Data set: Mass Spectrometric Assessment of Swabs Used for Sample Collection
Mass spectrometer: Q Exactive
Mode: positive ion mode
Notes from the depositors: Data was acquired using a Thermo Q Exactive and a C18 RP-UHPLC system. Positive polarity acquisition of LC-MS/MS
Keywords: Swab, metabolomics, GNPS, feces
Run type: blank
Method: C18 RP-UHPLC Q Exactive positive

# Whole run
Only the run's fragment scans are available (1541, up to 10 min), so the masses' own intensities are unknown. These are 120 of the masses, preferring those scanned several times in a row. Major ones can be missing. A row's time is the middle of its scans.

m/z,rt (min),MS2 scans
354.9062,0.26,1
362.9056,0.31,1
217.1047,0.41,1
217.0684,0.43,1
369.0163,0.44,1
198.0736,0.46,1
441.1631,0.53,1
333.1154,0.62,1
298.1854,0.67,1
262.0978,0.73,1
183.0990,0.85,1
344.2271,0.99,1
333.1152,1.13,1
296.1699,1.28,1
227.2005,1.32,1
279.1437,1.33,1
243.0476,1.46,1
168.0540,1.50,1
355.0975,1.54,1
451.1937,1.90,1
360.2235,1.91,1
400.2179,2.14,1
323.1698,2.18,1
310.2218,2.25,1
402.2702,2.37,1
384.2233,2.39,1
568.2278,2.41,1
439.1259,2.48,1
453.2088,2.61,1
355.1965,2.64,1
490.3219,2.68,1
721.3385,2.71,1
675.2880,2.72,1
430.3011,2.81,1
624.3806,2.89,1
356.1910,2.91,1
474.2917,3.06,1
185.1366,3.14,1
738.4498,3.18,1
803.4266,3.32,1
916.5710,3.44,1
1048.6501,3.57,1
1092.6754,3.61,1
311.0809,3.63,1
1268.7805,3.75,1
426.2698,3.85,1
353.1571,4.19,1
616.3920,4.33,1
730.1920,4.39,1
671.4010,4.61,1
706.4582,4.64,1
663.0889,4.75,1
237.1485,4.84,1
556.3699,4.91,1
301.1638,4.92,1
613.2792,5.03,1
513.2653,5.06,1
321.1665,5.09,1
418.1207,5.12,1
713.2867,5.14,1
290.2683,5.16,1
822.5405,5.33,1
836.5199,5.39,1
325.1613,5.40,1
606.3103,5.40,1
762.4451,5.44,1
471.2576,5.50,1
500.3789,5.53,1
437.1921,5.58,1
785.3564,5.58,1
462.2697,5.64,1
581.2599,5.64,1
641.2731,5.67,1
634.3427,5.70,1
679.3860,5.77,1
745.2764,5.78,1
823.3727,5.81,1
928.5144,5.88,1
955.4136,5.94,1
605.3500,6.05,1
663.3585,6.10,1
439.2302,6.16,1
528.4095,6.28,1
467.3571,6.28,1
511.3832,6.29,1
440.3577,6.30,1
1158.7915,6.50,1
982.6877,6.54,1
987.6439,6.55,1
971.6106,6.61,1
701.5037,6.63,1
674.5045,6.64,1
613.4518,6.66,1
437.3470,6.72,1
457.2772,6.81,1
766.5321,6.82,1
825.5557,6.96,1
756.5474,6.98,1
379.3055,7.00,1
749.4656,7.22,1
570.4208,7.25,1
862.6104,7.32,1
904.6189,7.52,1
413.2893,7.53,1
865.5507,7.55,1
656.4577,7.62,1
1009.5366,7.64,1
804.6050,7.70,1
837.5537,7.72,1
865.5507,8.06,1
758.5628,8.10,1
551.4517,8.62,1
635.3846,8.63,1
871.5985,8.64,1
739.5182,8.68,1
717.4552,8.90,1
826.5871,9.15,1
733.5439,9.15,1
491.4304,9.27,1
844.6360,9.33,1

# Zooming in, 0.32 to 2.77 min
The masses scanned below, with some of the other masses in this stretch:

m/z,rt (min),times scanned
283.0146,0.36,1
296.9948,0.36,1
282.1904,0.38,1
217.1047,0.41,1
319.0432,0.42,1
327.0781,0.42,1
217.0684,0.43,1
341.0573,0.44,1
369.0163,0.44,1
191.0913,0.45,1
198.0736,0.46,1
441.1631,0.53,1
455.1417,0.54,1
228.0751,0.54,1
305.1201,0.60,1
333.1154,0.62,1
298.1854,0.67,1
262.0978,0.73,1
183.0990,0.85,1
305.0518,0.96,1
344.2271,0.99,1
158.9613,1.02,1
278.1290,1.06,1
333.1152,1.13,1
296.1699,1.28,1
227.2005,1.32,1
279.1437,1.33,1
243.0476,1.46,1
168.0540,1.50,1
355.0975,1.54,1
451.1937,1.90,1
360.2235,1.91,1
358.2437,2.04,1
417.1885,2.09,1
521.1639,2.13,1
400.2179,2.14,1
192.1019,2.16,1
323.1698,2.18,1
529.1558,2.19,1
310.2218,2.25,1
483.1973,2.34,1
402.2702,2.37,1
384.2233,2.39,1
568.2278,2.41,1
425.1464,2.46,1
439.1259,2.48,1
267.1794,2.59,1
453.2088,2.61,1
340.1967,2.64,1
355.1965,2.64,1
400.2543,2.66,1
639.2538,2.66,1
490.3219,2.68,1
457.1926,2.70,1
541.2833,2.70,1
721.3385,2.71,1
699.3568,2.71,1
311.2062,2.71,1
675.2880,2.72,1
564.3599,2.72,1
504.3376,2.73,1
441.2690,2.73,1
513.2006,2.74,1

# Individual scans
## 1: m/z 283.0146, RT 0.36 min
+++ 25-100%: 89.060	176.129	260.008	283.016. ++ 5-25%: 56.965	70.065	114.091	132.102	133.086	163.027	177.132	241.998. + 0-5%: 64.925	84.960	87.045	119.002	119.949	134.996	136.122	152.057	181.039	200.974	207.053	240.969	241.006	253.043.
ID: Fragments with one fitting formula: 70.065 C4H8N+. No formula scored well. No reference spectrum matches.

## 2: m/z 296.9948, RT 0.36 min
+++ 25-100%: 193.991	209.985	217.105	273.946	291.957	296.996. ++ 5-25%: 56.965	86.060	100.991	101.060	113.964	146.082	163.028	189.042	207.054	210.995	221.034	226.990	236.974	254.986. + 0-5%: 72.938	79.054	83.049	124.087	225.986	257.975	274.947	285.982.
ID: Mass differences fit C2H2O to 254.986, C2H4O2 to 236.974, C3H2O3 to 210.995. Fragments with one fitting formula: 86.060 C4H8NO+. No formula scored well. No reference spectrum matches.

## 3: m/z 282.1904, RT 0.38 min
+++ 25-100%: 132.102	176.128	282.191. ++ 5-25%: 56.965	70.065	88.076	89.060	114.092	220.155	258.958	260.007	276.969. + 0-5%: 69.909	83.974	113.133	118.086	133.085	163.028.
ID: Likely formula C12H27NO6 ([M+H]+, ion C12H28NO6+).
Ranked candidates for C12H27NO6 [M+H]+:
OCCOCCOCCOCCN(CCO)CCO, p=0.43
OCCOCCNCCOCCOCCOCCO, p=0.10
OCCNCCOCCOCCOCCOCCO, p=0.04
2-[2-[bis[2-(2-hydroxyethoxy)ethyl]amino]ethoxy]ethanol, OCCOCCN(CCOCCO)CCOCCO, p=0.03
none of these, p=0.40
Fragment ions:
m/z 70.065 C4H8N+
m/z 88.076 C4H10NO+
m/z 89.060 C4H9O2+
m/z 114.092 C6H12NO+
m/z 118.086 C5H12NO2+
m/z 132.102 C6H14NO2+
m/z 176.128 C8H18NO3+
m/z 220.155 C10H22NO4+
m/z 282.191 precursor

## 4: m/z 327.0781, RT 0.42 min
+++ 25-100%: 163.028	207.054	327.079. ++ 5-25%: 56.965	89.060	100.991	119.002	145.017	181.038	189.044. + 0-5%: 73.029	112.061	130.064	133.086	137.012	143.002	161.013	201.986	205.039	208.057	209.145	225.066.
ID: Likely calcium adduct ion: CaC16H17NO4+.

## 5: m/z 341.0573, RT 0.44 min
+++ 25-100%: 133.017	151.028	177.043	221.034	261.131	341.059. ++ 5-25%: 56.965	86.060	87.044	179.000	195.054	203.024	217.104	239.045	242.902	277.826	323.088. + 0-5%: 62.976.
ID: Fragments with one fitting formula: 87.044 C4H7O2+, 86.060 C4H8NO+. No formula scored well. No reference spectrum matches.

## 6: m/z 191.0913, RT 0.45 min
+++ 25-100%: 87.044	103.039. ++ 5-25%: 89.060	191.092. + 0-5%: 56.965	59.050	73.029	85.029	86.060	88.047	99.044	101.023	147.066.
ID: The ion is C8H15O5+.
Ranked candidates for C8H14O5 [M+H]+:
2-(1,3-dioxolan-2-ylmethoxymethyl)-1,3-dioxolane, C1COC(COCC2OCCO2)O1, p=0.19
2-[2-[2-(2-hydroxyethoxy)ethenoxy]ethenoxy]ethanol, OCCOC=COC=COCCO, p=0.04
none of these, p=0.77
Fragment ions:
m/z 59.050 C3H7O+
m/z 87.044 C4H7O2+
m/z 89.060 C4H9O2+
m/z 103.039 C4H7O3+
m/z 191.092 precursor

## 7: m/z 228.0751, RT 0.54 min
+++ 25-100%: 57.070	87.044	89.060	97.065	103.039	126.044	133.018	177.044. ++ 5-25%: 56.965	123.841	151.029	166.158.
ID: Fragments with one fitting formula: 103.039 C4H7O3+, 97.065 C6H9O+, 89.060 C4H9O2+, 87.044 C4H7O2+. No formula scored well. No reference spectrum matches.

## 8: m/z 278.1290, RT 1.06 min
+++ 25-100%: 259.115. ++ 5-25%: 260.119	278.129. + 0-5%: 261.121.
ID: Tentative composition C10H22NaO7+. The selected precursor is its M+1 isotope peak.

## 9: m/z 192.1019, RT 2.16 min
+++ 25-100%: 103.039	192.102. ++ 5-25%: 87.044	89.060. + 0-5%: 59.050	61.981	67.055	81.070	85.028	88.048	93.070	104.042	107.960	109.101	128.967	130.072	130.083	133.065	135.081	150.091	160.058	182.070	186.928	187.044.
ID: Tentative composition C11H14NO2+.

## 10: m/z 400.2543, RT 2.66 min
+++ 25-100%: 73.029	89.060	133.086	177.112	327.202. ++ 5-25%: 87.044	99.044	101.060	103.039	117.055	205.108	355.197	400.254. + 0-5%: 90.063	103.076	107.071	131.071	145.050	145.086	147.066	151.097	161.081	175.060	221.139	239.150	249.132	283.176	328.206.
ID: Tentative composition C17H38NO9+.
Ranked candidates for C17H34O9 [M+NH4]+:
CCOC(=O)CCOCCOCCOCCOCCOCCOCCO, p=0.46
none of these, p=0.54
Fragment ions:
m/z 73.029 C3H5O2+
m/z 87.044 C4H7O2+
m/z 89.060 C4H9O2+
m/z 99.044 C5H7O2+
m/z 101.060 C5H9O2+
m/z 103.039 C4H7O3+
m/z 117.055 C5H9O3+
m/z 205.108 C9H17O5+
m/z 239.150 C10H23O6+
m/z 283.176 C12H27O7+
m/z 327.202 C14H31O8+
m/z 355.197 C15H31O9+
m/z 400.254 precursor

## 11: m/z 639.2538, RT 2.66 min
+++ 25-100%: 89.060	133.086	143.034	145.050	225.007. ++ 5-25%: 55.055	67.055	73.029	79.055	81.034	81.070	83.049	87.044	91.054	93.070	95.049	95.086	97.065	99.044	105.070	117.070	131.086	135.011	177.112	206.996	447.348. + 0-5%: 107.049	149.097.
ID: Fragments with one fitting formula: 145.050 C6H9O4+, 143.034 C6H7O4+, 117.070 C9H9+, 105.070 C8H9+, 99.044 C5H7O2+, 97.065 C6H9O+, 95.086 C7H11+, 95.049 C6H7O+, 93.070 C7H9+, 91.054 C7H7+, 89.060 C4H9O2+, 87.044 C4H7O2+, 83.049 C5H7O+, 81.070 C6H9+, 81.034 C5H5O+, 79.055 C6H7+, 73.029 C3H5O2+, 67.055 C5H7+. No formula scored well. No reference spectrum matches.

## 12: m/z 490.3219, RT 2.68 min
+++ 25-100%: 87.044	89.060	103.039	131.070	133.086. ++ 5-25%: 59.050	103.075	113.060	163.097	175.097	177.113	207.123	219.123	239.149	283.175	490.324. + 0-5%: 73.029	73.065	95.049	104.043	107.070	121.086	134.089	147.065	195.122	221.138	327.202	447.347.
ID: Tentatively COCCOCCOCCOCCOCCOCCOCCOCCOCCOCCO (C21H44O11, [M+NH4]+). Likely class: Organooxygen compounds.
Ranked candidates for C21H44O11 [M+NH4]+:
COCCOCCOCCOCCOCCOCCOCCOCCOCCOCCO, p=0.52
none of these, p=0.48
Fragment ions:
m/z 59.050 C3H7O+
m/z 87.044 C4H7O2+
m/z 89.060 C4H9O2+
m/z 103.039 C4H7O3+
m/z 103.075 C5H11O2+
m/z 107.070 C4H11O3+
m/z 113.060 C6H9O2+
m/z 131.070 C6H11O3+
m/z 163.097 C7H15O4+
m/z 175.097 C8H15O4+
m/z 207.123 C9H19O5+
m/z 219.123 C10H19O5+
m/z 239.149 C10H23O6+
m/z 283.175 C12H27O7+
m/z 327.202 C14H31O8+
m/z 490.324 precursor

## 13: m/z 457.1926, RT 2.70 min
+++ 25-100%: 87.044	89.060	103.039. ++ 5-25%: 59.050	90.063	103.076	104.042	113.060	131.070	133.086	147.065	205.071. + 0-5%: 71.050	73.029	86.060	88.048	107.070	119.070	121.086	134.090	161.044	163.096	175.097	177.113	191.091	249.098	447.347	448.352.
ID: Fragments with one fitting formula: 147.065 C6H11O4+, 131.070 C6H11O3+, 113.060 C6H9O2+, 103.076 C5H11O2+, 103.039 C4H7O3+, 89.060 C4H9O2+, 87.044 C4H7O2+, 59.050 C3H7O+. Candidate ion formulas, none certain: C19H29N4O9+ 0.22; C18H33O13+ 0.11. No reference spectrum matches.

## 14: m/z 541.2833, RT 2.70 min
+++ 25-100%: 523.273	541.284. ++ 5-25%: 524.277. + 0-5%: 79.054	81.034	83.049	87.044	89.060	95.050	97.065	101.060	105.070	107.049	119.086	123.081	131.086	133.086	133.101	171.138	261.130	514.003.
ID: Likely formula C22H46O13 ([M+Na]+, ion C22H46NaO13+). A better scan would help confirm this.
Ranked candidates for C22H46O13 [M+Na]+:
OCCOCCOCCOCCOCCOCCOCCOCCOCCOCCOCC(O)O (in silico), p=0.07
OCCOCCOCCOCCOCCOCCOCCOCCOCCOCCOCCOO (in silico), p=0.05
none of these, p=0.88
Fragment ions:
m/z 89.060 C4H9O2+
m/z 523.273 C22H44NaO12+
m/z 541.284 precursor

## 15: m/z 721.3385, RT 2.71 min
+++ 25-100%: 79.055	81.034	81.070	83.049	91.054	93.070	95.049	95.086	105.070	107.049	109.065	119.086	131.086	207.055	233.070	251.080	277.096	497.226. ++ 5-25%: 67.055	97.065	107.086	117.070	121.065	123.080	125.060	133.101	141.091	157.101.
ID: Fragments with one fitting formula: 157.101 C12H13+, 141.091 C8H13O2+, 125.060 C7H9O2+, 123.080 C8H11O+, 121.065 C8H9O+, 119.086 C9H11+, 117.070 C9H9+, 109.065 C7H9O+, 107.086 C8H11+, 107.049 C7H7O+, 105.070 C8H9+, 97.065 C6H9O+, 95.086 C7H11+, 95.049 C6H7O+, 93.070 C7H9+, 91.054 C7H7+, 83.049 C5H7O+, 81.070 C6H9+, 81.034 C5H5O+, 79.055 C6H7+, 67.055 C5H7+. No formula scored well. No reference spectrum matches.

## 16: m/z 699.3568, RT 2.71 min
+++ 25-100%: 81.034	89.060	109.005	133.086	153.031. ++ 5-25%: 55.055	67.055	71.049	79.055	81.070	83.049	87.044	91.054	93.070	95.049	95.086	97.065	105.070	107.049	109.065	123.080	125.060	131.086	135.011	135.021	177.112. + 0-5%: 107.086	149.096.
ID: Fragments with one fitting formula: 125.060 C7H9O2+, 123.080 C8H11O+, 109.065 C7H9O+, 107.049 C7H7O+, 105.070 C8H9+, 97.065 C6H9O+, 95.086 C7H11+, 95.049 C6H7O+, 93.070 C7H9+, 91.054 C7H7+, 89.060 C4H9O2+, 87.044 C4H7O2+, 83.049 C5H7O+, 81.070 C6H9+, 81.034 C5H5O+, 79.055 C6H7+, 71.049 C4H7O+, 67.055 C5H7+, 55.055 C4H7+. Candidate ion formulas, none certain: C33H56NaO14+ 0.33. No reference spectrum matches.

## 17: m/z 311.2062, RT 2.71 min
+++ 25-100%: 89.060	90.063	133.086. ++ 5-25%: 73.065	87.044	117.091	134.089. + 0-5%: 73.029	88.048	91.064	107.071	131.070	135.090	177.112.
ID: Tentatively CCOCCOCCOCCOCCOCCOCCO (C14H30O7, [M+H]+). Likely class: Organooxygen compounds.
Ranked candidates for C14H30O7 [M+H]+:
CCOCCOCCOCCOCCOCCOCCO, p=0.65
none of these, p=0.35
Fragment ions:
m/z 73.065 C4H9O+
m/z 87.044 C4H7O2+
m/z 89.060 C4H9O2+
m/z 117.091 C6H13O2+

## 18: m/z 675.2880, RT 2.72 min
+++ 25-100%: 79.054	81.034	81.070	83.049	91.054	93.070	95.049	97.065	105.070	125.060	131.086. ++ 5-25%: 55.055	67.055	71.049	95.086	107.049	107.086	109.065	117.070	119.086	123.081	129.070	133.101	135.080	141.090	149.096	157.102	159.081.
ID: Fragments with one fitting formula: 157.102 C12H13+, 149.096 C10H13O+, 129.070 C10H9+, 125.060 C7H9O2+, 123.081 C8H11O+, 119.086 C9H11+, 117.070 C9H9+, 109.065 C7H9O+, 107.086 C8H11+, 107.049 C7H7O+, 105.070 C8H9+, 97.065 C6H9O+, 95.086 C7H11+, 95.049 C6H7O+, 93.070 C7H9+, 91.054 C7H7+, 83.049 C5H7O+, 81.070 C6H9+, 81.034 C5H5O+, 79.054 C6H7+, 71.049 C4H7O+, 67.055 C5H7+, 55.055 C4H7+. No formula scored well. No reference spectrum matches.

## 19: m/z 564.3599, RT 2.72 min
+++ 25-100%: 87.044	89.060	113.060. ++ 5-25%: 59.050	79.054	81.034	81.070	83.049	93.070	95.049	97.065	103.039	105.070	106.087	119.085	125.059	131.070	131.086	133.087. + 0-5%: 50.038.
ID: Likely dodecaethylene glycol, OCCOCCOCCOCCOCCOCCOCCOCCOCCOCCOCCOCCO (C24H50O13, [M+NH4]+). Likely class: Organooxygen compounds.
Ranked candidates for C24H50O13 [M+NH4]+:
dodecaethylene glycol, OCCOCCOCCOCCOCCOCCOCCOCCOCCOCCOCCOCCO, p=0.82
none of these, p=0.18
Fragment ions:
m/z 59.050 C3H7O+
m/z 79.054 C6H7+
m/z 81.034 C5H5O+
m/z 81.070 C6H9+
m/z 83.049 C5H7O+
m/z 87.044 C4H7O2+
m/z 89.060 C4H9O2+ (piece *CCOCCO)
m/z 93.070 C7H9+
m/z 95.049 C6H7O+
m/z 97.065 C6H9O+
m/z 103.039 C4H7O3+
m/z 105.070 C8H9+
m/z 113.060 C6H9O2+
m/z 119.085 C9H11+
m/z 125.059 C7H9O2+
m/z 131.070 C6H11O3+

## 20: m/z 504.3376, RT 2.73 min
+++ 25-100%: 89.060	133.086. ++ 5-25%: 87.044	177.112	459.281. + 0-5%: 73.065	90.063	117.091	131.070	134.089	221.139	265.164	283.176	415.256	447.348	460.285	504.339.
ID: Tentatively CCOCCOCCOCCOCCOCCOCCOCCOCCOCCOCCO (C22H46O11, [M+NH4]+). Likely class: Organooxygen compounds.
Ranked candidates for C22H46O11 [M+NH4]+:
CCOCCOCCOCCOCCOCCOCCOCCOCCOCCOCCO, p=0.64
OCCOCCOCCOCCOCCCCOCCOCCOCCOCCOCCO, p=0.03
none of these, p=0.33
Fragment ions:
m/z 87.044 C4H7O2+
m/z 89.060 C4H9O2+
m/z 459.281 C20H43O11+
m/z 504.339 precursor

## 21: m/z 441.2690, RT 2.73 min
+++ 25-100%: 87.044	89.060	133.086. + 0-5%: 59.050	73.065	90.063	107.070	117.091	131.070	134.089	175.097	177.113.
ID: The ion is C20H41O10+. Likely class: Organooxygen compounds.
Ranked candidates:
decaethylene glycol, OCCOCCOCCOCCOCCOCCOCCOCCOCCOCCO as [M+H-H2O]+, p=0.20
CCOCCOCCOCCOCCOCCOCCOCCOCCC(=O)OC as [M+H]+, p=0.10
C=COCCOCCOCCOCCOCCOCCOCCOCCOCCO as [M+H]+ (in silico), p=0.07
1,4,7,10,13,16,19,22,25,28-decaoxacyclotriacontane, C1COCCOCCOCCOCCOCCOCCOCCOCCOCCO1 as [M+H]+, p=0.05
none of these, p=0.58
Fragment ions:
m/z 73.065 C4H9O+
m/z 87.044 C4H7O2+
m/z 89.060 C4H9O2+
m/z 131.070 C6H11O3+

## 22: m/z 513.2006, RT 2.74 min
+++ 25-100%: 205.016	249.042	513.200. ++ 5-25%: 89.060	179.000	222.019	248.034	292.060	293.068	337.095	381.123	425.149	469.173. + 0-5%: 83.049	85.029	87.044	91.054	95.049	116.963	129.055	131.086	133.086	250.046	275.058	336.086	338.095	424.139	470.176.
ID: Fragments with one fitting formula: 129.055 C6H9O3+, 95.049 C6H7O+, 91.054 C7H7+, 89.060 C4H9O2+, 87.044 C4H7O2+, 85.029 C4H5O2+, 83.049 C5H7O+. No formula scored well. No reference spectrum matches.

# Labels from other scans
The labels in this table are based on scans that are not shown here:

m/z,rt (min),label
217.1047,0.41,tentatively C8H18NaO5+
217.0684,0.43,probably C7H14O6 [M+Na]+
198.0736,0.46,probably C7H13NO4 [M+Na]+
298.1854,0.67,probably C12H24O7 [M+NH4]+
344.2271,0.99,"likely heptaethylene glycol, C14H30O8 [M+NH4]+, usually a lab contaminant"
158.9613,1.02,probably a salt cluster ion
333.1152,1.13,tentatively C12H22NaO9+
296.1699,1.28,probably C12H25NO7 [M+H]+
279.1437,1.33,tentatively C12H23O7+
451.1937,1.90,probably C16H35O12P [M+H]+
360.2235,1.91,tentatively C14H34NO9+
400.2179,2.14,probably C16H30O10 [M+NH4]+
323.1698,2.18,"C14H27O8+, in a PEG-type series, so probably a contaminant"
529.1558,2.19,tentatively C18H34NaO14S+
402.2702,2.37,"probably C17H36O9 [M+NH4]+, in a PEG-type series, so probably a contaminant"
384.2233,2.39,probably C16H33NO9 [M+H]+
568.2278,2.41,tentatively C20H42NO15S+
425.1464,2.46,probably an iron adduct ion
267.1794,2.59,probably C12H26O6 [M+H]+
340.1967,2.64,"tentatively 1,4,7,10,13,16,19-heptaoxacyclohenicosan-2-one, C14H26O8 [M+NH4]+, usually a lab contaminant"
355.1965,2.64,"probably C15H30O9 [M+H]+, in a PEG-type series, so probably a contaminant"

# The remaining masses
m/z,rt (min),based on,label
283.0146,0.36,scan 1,unknown
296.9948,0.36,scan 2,unknown
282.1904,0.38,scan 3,probably C12H27NO6 [M+H]+
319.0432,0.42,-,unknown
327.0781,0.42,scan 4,probably a calcium adduct ion
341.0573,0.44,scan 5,unknown
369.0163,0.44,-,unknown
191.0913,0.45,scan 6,C8H15O5+
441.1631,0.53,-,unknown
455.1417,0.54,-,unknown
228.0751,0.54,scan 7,unknown
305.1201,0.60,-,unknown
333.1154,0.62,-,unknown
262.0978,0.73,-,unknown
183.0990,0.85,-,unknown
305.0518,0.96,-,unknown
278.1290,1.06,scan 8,perhaps an isotope peak of C10H22NaO7+
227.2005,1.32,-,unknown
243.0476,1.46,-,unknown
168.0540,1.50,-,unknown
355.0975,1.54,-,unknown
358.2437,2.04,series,"probably a PEG-type polymer or detergent, one of a series with steps of C2H4O"
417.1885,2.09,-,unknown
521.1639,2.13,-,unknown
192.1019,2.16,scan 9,tentatively C11H14NO2+
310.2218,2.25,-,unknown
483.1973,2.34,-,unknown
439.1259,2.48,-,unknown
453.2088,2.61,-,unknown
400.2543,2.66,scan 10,"tentatively C17H38NO9+, in a PEG-type series, so probably a contaminant"
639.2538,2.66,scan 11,unknown
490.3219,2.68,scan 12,"tentatively COCCOCCOCCOCCOCCOCCOCCOCCOCCOCCO, C21H44O11 [M+NH4]+, usually a lab contaminant"
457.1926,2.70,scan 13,unknown
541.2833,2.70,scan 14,probably C22H46O13 [M+Na]+
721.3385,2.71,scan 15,unknown
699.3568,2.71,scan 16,unknown
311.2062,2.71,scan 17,"tentatively CCOCCOCCOCCOCCOCCOCCO, C14H30O7 [M+H]+, usually a lab contaminant"
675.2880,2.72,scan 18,unknown
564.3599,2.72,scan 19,"likely dodecaethylene glycol, C24H50O13 [M+NH4]+, usually a lab contaminant"
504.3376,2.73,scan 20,"tentatively CCOCCOCCOCCOCCOCCOCCOCCOCCOCCOCCO, C22H46O11 [M+NH4]+, usually a lab contaminant"
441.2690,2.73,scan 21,C20H41O10+
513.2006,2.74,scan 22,unknown